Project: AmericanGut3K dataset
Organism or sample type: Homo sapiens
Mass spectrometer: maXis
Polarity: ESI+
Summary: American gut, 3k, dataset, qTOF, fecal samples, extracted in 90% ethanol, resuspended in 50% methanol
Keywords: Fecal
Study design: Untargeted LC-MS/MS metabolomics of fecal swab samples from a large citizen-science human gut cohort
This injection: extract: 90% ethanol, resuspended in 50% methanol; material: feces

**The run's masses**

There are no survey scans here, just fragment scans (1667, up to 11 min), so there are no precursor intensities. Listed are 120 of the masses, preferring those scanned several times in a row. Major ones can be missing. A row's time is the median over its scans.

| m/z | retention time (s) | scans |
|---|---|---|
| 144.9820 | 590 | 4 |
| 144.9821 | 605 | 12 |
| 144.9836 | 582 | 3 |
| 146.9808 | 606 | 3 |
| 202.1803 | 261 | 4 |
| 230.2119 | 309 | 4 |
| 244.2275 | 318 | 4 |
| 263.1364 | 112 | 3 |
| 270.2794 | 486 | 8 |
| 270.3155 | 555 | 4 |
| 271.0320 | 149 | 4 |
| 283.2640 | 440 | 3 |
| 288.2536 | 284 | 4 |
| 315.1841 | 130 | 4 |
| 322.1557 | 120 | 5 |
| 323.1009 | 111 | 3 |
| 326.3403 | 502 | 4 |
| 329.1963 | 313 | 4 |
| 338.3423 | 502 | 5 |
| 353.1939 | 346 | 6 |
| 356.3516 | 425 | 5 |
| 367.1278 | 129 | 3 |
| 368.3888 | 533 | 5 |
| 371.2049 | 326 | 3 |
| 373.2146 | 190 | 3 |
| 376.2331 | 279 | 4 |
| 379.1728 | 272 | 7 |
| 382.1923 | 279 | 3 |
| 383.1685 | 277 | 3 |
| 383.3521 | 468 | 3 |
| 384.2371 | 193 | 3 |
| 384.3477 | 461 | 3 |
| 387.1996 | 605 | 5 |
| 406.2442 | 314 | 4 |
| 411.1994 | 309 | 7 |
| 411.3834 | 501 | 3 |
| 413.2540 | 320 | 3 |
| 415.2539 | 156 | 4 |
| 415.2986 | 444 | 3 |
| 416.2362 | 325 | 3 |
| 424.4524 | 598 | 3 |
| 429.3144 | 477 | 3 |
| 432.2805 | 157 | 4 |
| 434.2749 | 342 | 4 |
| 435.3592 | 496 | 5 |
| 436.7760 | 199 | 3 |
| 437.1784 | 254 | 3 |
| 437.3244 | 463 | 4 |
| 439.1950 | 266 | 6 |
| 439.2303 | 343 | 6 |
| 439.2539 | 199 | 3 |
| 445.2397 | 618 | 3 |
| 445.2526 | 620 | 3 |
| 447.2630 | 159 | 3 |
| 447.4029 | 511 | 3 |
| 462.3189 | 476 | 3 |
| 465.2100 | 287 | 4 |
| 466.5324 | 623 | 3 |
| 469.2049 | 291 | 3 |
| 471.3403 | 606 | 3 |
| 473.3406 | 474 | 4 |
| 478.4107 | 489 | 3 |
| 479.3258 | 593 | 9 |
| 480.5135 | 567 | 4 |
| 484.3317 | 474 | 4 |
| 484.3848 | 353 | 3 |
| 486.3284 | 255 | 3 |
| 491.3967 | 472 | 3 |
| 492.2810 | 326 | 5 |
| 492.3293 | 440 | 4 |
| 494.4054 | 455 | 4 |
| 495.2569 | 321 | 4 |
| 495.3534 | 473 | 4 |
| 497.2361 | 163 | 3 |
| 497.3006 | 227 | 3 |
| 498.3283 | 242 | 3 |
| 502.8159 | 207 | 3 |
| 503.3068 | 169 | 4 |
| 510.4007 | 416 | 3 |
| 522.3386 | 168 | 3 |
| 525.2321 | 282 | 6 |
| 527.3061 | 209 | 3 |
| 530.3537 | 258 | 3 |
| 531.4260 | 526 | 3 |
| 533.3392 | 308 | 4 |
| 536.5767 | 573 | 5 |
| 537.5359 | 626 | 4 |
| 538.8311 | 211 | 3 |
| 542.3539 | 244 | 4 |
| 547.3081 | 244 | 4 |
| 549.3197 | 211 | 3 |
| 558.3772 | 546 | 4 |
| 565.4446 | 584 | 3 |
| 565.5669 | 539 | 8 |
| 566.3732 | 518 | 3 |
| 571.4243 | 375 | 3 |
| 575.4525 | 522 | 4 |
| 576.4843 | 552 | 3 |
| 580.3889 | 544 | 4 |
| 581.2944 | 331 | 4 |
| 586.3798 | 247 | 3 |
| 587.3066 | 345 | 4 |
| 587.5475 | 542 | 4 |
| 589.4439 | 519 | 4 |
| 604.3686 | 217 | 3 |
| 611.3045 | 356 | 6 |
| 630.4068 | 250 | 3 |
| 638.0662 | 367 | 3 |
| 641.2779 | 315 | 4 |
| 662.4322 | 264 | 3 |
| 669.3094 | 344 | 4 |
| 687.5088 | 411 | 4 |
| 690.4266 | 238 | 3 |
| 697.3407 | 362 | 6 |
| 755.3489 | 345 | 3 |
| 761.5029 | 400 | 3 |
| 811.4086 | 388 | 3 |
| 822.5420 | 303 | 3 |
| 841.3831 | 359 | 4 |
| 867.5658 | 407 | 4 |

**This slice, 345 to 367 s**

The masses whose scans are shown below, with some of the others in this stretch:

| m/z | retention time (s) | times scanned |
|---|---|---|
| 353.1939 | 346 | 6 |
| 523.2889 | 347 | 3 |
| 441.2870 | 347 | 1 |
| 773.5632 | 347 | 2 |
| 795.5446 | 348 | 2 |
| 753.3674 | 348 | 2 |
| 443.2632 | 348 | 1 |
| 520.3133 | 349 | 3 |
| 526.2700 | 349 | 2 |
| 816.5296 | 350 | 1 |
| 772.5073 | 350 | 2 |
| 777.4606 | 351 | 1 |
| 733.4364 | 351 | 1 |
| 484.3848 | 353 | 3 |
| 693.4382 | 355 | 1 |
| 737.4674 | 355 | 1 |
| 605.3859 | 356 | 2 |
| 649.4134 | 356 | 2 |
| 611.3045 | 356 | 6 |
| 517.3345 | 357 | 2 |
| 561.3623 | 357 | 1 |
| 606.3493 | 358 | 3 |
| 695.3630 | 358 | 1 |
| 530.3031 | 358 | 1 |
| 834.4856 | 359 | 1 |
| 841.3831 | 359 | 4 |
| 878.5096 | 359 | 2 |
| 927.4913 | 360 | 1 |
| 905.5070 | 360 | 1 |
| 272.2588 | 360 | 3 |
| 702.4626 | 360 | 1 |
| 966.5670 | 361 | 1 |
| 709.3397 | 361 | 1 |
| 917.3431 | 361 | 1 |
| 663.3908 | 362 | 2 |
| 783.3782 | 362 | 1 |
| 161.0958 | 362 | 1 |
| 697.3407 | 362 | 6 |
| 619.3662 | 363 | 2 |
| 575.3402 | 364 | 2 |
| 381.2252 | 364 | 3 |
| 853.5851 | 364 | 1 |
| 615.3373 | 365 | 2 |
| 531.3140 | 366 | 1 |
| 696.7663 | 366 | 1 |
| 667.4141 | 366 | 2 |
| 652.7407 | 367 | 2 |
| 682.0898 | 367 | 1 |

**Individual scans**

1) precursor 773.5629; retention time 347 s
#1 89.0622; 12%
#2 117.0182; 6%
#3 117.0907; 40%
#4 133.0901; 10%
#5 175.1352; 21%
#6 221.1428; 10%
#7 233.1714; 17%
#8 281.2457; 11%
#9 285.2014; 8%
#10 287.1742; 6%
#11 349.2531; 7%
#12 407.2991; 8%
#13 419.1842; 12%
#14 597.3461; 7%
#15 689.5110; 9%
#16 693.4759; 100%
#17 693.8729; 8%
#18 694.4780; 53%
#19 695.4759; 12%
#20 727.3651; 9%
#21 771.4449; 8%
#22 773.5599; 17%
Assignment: Tentatively CC(O)COC(C)COC(C)COC(C)COC(C)COC(C)COC(C)COC(C)COC(C)COC(C)COC(C)COC(C)COC(C)CO (C39H80O14, [M+H]+). A better scan would help confirm this. Estimated probability 0.66.
Ranked candidates for C39H80O14 [M+H]+:
0.66 CC(O)COC(C)COC(C)COC(C)COC(C)COC(C)COC(C)COC(C)COC(C)COC(C)COC(C)COC(C)COC(C)CO
0.34 none of these
Fragment ions:
m/z 773.5599 C39H81O14+ precursor
m/z 693.4759 C36H69O12+
m/z 407.2991 C21H43O7+
m/z 349.2531 C25H33O+
m/z 281.2457 C18H33O2+
m/z 117.0907 C6H13O2+
m/z 117.0182 C4H5O4+

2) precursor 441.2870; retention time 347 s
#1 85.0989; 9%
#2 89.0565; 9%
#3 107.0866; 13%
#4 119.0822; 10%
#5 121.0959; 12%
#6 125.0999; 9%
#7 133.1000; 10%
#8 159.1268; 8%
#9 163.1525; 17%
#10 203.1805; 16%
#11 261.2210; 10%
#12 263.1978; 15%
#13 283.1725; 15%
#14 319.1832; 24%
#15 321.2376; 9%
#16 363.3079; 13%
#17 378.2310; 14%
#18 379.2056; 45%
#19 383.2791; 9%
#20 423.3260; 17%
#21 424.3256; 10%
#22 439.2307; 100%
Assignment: Ion formula probably C24H41O7+. A better scan would help confirm this. Some main peaks are unassigned, so the spectrum may be mixed.

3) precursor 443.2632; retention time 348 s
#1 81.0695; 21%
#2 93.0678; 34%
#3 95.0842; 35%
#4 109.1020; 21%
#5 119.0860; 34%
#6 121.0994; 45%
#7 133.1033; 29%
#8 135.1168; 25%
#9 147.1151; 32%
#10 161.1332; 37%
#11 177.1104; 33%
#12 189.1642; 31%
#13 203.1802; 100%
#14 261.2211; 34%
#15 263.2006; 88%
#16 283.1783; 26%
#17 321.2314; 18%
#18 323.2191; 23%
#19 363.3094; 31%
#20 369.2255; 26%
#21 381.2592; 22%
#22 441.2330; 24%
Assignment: Ion formula C23H39O8+; adduct and structure open. A better scan would help confirm this.

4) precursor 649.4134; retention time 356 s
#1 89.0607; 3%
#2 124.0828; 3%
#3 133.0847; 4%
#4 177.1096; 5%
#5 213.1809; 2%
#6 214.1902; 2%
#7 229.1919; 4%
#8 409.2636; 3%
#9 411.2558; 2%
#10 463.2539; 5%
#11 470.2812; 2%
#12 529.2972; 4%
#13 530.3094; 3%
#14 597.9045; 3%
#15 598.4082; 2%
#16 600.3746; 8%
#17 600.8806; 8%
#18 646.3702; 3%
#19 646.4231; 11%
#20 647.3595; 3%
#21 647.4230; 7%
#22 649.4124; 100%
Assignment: Ion formula C31H62NaO12+; adduct and structure open. This ion alone may not settle the call.

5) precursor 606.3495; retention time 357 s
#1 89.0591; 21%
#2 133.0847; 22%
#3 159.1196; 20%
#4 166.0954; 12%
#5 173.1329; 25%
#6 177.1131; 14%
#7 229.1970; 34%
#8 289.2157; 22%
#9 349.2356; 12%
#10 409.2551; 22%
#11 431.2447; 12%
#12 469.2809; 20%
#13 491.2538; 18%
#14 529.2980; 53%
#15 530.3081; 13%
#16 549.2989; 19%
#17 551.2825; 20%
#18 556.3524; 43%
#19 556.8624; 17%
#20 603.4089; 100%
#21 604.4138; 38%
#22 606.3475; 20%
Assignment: Ion formula probably C29H52NO12+. A better scan would help confirm this.

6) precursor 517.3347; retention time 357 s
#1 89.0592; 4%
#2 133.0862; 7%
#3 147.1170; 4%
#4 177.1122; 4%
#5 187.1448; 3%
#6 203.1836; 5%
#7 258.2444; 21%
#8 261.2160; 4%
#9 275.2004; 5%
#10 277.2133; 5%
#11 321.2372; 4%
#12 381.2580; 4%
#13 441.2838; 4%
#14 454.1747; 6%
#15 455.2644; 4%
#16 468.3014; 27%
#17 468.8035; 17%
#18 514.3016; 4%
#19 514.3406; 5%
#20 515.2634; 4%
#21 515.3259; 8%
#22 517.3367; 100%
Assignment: Small ions: 147.1170 C11H15+, 89.0592 C4H9O2+.

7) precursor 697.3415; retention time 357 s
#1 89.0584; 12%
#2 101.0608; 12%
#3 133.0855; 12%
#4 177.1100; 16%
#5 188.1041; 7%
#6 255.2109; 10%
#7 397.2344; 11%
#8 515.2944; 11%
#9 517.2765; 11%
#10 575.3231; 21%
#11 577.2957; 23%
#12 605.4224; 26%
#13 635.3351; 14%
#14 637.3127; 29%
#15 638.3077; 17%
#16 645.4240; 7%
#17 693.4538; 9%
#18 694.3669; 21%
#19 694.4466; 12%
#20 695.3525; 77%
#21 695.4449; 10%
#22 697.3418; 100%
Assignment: Ion formula probably C33H54NaO14+. A better scan would help confirm this.

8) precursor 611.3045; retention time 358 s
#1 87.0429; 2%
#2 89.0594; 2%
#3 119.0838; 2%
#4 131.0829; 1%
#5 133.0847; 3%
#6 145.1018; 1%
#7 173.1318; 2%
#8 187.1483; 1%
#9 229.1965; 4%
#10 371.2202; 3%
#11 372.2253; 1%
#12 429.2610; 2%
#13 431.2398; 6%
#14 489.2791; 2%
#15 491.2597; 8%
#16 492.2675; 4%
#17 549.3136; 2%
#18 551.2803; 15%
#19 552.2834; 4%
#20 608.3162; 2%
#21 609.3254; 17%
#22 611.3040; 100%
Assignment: Ion formula probably C29H48NaO12+. A better scan would help confirm this. Estimated probability 0.88.
Fragment ions:
m/z 611.3040 C29H48NaO12+ precursor
m/z 551.2803 C27H44NaO10+ loss of C2H4O2
m/z 489.2791 C26H42NaO7+
m/z 431.2398 C23H36NaO6+
m/z 371.2202 C21H32NaO4+
m/z 187.1483 C14H19+
m/z 173.1318 C13H17+
m/z 145.1018 C11H13+
m/z 89.0594 C4H9O2+
m/z 87.0429 C4H7O2+

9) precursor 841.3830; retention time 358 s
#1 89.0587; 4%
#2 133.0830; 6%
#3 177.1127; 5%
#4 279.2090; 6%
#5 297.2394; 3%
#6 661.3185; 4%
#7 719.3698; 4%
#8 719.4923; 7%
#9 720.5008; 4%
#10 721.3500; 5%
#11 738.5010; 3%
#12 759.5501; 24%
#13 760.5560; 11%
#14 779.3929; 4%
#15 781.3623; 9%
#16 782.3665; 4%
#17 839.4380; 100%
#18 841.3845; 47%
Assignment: Ion formula probably C41H54N8NaO10+. A better scan would help confirm this. Some main peaks are unassigned, so the spectrum may be mixed.

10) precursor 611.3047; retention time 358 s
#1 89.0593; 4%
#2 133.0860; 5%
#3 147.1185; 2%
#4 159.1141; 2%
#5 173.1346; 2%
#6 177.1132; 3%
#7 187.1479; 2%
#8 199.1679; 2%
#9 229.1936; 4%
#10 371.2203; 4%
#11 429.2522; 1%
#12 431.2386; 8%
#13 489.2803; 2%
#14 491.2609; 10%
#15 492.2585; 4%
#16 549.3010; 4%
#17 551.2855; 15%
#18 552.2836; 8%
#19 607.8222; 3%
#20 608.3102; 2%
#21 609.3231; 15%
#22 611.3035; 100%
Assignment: Ion formula probably C29H48NaO12+. A better scan would help confirm this. Estimated probability 0.83.
Fragment ions:
m/z 611.3035 C29H48NaO12+ precursor
m/z 551.2855 C29H43O10+
m/z 549.3010 C28H46NaO9+ loss of CH2O3
m/z 492.2585 C23H40O11+•
m/z 489.2803 C26H42NaO7+
m/z 431.2386 C23H36NaO6+
m/z 371.2203 C21H32NaO4+
m/z 199.1679 C12H23O2+
m/z 187.1479 C14H19+
m/z 89.0593 C4H9O2+

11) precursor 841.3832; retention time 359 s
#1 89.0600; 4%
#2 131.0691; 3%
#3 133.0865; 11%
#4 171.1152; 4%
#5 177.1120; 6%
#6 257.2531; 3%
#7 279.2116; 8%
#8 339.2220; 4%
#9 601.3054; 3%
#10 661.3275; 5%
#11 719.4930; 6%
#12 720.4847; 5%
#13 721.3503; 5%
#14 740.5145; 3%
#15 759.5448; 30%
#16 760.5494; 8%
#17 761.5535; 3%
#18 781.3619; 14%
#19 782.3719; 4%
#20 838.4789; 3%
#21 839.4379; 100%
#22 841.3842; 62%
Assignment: Ion formula probably C41H54N8NaO10+. A better scan would help confirm this.

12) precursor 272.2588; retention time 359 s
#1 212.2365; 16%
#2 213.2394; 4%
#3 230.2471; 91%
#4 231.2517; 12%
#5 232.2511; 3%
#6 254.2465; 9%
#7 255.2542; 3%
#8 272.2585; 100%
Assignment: Tentatively N-dodecyl-N-(2-hydroxyethyl)acetamide, CCCCCCCCCCCCN(CCO)C(C)=O or a related isomer (C16H33NO2, [M+H]+). Estimated probability 0.69. Class: Carboxylic acids and derivatives.
Fragment ions:
m/z 272.2585 C16H34NO2+ precursor
m/z 254.2465 C16H32NO+ loss of H2O
m/z 230.2471 C14H32NO+ loss of C2H2O
m/z 212.2365 C14H30N+ loss of C2H4O2

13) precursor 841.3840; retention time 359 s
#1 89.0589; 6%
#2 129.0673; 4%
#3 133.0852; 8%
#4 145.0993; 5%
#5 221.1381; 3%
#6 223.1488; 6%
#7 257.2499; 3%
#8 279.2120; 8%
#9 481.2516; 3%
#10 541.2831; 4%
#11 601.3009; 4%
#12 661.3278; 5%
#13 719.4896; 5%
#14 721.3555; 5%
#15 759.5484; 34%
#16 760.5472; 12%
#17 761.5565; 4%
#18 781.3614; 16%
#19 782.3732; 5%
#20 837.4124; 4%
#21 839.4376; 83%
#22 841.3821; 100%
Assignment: Ion formula probably C41H54N8NaO10+. A better scan would help confirm this.

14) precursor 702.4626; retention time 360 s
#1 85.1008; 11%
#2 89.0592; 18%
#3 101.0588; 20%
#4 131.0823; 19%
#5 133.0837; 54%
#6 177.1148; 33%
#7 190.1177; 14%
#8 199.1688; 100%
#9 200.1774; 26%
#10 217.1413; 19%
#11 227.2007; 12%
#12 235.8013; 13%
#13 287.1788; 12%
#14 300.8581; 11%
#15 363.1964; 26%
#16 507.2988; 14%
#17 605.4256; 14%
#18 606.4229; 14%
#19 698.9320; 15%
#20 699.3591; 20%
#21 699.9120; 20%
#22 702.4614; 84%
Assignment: Ion formula probably C33H68NO14+. Estimated probability 0.56.
Fragment ions:
m/z 702.4614 C33H68NO14+ precursor
m/z 606.4229 C31H60NO10+
m/z 605.4256 C32H61O10+
m/z 363.1964 C24H27O3+
m/z 287.1788 C22H23+
m/z 227.2007 C14H27O2+
m/z 199.1688 C12H23O2+
m/z 101.0588 C5H9O2+
m/z 89.0592 C4H9O2+
m/z 85.1008 C6H13+

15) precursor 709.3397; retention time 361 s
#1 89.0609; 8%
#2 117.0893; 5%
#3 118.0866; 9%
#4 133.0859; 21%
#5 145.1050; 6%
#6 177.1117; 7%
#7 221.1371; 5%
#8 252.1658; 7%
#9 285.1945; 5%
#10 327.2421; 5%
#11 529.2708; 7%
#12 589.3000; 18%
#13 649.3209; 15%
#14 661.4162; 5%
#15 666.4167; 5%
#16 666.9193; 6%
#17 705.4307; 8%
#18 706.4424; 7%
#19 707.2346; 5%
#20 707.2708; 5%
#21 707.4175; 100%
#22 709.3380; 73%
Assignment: Ion formula probably C34H54NaO14+. A better scan would help confirm this.

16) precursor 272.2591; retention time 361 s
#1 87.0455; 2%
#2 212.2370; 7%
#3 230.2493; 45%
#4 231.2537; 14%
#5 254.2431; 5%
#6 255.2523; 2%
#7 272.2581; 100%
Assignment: Ion formula C16H34NO2+; adduct and structure open. A better scan would help confirm this.

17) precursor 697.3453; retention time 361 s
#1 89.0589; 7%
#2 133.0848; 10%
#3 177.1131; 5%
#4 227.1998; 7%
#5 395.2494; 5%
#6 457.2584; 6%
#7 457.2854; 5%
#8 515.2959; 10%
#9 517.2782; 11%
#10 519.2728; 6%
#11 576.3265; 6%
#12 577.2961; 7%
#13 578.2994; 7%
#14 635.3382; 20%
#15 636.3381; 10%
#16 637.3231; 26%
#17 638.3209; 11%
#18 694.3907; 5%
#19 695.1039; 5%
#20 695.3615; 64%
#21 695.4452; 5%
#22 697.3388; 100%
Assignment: Ion formula probably C33H54NaO14+. A better scan would help confirm this. Estimated probability 0.79.
Fragment ions:
m/z 697.3388 C33H54NaO14+ precursor
m/z 637.3231 C33H49O12+
m/z 635.3382 C32H52NaO11+ loss of CH2O3
m/z 517.2782 C27H42NaO8+
m/z 227.1998 C14H27O2+
m/z 89.0589 C4H9O2+

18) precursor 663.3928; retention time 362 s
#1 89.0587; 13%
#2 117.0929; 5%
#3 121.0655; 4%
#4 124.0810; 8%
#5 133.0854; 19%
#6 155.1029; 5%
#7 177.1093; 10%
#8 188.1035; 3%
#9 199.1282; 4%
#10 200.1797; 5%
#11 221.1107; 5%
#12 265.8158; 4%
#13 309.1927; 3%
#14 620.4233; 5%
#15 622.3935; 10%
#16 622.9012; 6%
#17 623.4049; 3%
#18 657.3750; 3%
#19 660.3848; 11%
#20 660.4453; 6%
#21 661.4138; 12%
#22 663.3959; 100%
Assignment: Ion formula probably C33H59O13+.

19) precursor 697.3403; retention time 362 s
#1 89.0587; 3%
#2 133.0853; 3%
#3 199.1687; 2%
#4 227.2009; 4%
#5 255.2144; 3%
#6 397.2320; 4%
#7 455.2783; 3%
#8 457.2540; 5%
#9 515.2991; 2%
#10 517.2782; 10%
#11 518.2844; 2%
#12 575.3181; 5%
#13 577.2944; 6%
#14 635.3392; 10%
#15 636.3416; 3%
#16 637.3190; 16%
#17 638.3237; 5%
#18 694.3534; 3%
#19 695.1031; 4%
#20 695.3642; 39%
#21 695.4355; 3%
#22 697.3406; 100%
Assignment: Ion formula probably C33H54NaO14+. A better scan would help confirm this. Estimated probability 0.80.
Fragment ions:
m/z 697.3406 C33H54NaO14+ precursor
m/z 637.3190 C31H50NaO12+ loss of C2H4O2
m/z 635.3392 C32H52NaO11+ loss of CH2O3
m/z 577.2944 C29H46NaO10+
m/z 517.2782 C27H42NaO8+
m/z 457.2540 C25H38NaO6+
m/z 455.2783 C26H40NaO5+
m/z 397.2320 C23H34NaO4+
m/z 227.2009 C14H27O2+
m/z 199.1687 C12H23O2+
m/z 89.0587 C4H9O2+

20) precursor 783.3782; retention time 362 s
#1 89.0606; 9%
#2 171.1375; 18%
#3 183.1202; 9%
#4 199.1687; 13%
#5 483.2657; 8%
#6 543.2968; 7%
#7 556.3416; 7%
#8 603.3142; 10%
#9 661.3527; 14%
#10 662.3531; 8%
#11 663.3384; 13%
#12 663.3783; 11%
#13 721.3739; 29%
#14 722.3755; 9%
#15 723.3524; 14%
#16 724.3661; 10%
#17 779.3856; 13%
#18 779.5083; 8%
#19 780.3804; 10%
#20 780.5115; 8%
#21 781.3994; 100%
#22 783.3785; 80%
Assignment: Precursor loses C2H4O2 to 723.3524.

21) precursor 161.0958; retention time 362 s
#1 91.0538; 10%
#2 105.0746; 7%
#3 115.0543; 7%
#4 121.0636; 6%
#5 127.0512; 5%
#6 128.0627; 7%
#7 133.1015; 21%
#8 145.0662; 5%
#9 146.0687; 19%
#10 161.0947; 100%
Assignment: Ion formula C11H13O+; adduct and structure open. Estimated probability 1.00.
Fragment ions:
m/z 161.0947 C11H13O+ precursor
m/z 128.0627 C10H8+•
m/z 121.0636 C8H9O+ loss of C3H4
m/z 115.0543 C9H7+ loss of C2H6O
m/z 91.0538 C7H7+ loss of C4H6O

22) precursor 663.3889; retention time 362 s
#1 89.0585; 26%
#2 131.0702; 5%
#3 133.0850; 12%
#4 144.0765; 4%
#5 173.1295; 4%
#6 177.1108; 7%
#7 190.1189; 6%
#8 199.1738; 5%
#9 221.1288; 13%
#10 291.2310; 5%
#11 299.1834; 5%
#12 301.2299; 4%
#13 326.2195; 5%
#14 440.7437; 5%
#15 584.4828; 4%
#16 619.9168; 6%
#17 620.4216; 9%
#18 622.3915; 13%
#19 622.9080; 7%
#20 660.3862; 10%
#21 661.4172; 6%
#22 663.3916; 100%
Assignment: Small ions: 89.0585 C4H9O2+.

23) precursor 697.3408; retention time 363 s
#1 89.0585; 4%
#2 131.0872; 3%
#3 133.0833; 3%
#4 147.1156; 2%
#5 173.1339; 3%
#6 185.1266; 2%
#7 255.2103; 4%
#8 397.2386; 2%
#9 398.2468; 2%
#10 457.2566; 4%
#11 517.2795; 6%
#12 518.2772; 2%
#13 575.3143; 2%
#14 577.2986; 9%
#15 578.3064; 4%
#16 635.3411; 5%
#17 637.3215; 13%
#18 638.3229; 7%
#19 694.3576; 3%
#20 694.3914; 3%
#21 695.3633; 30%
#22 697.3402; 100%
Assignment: Ion formula probably C33H54NaO14+. A better scan would help confirm this. Estimated probability 0.81.
Fragment ions:
m/z 697.3402 C33H54NaO14+ precursor
m/z 638.3229 C31H51NaO12+•
m/z 635.3411 C32H52NaO11+ loss of CH2O3
m/z 575.3143 C30H48NaO9+
m/z 517.2795 C27H42NaO8+
m/z 457.2566 C25H38NaO6+
m/z 255.2103 C19H27+
m/z 147.1156 C11H15+
m/z 89.0585 C4H9O2+

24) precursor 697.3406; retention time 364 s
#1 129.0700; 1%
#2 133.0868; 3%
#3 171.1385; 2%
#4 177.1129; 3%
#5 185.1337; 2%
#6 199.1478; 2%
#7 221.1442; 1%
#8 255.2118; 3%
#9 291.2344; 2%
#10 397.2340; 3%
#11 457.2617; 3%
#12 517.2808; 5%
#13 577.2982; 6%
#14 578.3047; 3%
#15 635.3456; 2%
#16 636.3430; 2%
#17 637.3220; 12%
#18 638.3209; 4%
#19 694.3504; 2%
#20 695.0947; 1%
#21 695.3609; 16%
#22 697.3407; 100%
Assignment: Ion formula probably C33H54NaO14+. A better scan would help confirm this. Estimated probability 0.81.
Fragment ions:
m/z 697.3407 C33H54NaO14+ precursor
m/z 457.2617 C20H41O11+
m/z 397.2340 C23H34NaO4+
m/z 255.2118 C19H27+
m/z 199.1478 C15H19+
m/z 171.1385 C10H19O2+
m/z 129.0700 C10H9+

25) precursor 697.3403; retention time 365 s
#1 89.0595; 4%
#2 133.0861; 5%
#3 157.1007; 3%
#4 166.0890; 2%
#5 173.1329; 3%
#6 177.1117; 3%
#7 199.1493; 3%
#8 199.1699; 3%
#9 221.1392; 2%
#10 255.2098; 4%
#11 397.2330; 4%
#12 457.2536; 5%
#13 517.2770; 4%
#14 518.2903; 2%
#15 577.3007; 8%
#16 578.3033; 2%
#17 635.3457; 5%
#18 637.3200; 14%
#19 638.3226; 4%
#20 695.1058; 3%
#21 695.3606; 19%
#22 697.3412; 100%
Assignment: Ion formula probably C33H54NaO14+. A better scan would help confirm this. Estimated probability 0.81.
Fragment ions:
m/z 697.3412 C33H54NaO14+ precursor
m/z 517.2770 C27H42NaO8+
m/z 457.2536 C25H38NaO6+
m/z 397.2330 C23H34NaO4+
m/z 255.2098 C19H27+
m/z 221.1392 C10H21O5+
m/z 199.1699 C12H23O2+
m/z 173.1329 C13H17+
m/z 157.1007 C12H13+
m/z 89.0595 C4H9O2+

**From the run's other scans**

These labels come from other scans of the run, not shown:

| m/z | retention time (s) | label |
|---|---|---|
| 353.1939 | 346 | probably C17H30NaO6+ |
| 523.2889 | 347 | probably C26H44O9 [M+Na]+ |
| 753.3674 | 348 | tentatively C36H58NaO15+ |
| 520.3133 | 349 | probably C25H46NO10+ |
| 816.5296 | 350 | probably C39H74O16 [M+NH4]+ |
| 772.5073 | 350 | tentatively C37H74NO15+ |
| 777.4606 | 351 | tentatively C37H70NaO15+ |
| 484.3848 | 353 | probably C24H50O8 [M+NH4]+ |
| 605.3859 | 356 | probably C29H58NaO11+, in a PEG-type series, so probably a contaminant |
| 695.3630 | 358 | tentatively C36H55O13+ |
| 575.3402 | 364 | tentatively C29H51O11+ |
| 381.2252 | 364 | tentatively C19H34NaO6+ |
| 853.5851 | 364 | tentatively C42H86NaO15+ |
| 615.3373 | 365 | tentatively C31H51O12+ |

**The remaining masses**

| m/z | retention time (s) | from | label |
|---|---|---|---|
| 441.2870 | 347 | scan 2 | tentatively C24H41O7+ (the spectrum may be mixed) |
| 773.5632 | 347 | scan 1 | tentatively CC(O)COC(C)COC(C)COC(C)COC(C)COC(C)COC(C)COC(C)COC(C)COC(C)COC(C)COC(C)COC(C)CO, C39H80O14 [M+H]+, usually a lab contaminant |
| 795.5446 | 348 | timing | probably [M+Na]+ of the molecule that gives 773.5632 (C39H80O14), usually a lab contaminant |
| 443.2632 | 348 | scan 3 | probably C23H39O8+ |
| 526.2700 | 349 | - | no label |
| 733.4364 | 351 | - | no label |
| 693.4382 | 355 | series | probably an ethoxylated polymer, one of a series 44.026 Da apart in neutral mass |
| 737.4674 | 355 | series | probably an ethoxylated polymer, one of a series 44.026 Da apart in neutral mass |
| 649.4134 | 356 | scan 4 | probably C31H62NaO12+, in a PEG-type series, so probably a contaminant |
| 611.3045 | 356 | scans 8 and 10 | tentatively C29H48NaO12+ |
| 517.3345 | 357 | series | probably an ethoxylated polymer, one of a series 44.026 Da apart in neutral mass |
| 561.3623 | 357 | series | probably an ethoxylated polymer, one of a series 44.026 Da apart in neutral mass |
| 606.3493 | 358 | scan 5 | tentatively C29H52NO12+ |
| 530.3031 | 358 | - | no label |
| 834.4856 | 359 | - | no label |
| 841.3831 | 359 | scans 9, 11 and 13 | tentatively C41H54N8NaO10+ (the spectrum may be mixed) |
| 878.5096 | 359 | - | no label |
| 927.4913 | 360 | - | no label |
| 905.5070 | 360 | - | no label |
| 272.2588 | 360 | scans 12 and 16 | tentatively N-dodecyl-N-(2-hydroxyethyl)acetamide or an isomer, C16H33NO2 [M+H]+, usually a lab contaminant |
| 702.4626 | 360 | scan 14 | tentatively C33H68NO14+ |
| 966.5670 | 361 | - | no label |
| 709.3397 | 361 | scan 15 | tentatively C34H54NaO14+ |
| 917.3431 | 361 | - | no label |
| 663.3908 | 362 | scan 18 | tentatively C33H59O13+ |
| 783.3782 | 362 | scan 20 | no label |
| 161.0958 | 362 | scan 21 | C11H13O+ |
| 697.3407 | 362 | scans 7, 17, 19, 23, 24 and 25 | tentatively C33H54NaO14+ |
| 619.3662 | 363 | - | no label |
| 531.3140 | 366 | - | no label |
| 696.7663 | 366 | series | probably an ethoxylated polymer, one of a series 44.026 Da apart in neutral mass |
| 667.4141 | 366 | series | probably an ethoxylated polymer, one of a series 44.026 Da apart in neutral mass |
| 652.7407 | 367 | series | probably an ethoxylated polymer, one of a series 44.026 Da apart in neutral mass |
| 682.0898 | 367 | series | probably an ethoxylated polymer, one of a series 44.026 Da apart in neutral mass |

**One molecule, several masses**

- At 347 s, 2 masses probably come from one molecule, tentatively CC(O)COC(C)COC(C)COC(C)COC(C)COC(C)COC(C)COC(C)COC(C)COC(C)COC(C)COC(C)COC(C)CO (C39H80O14), usually a lab contaminant: 773.5632 [M+H]+ and 795.5446 [M+Na]+.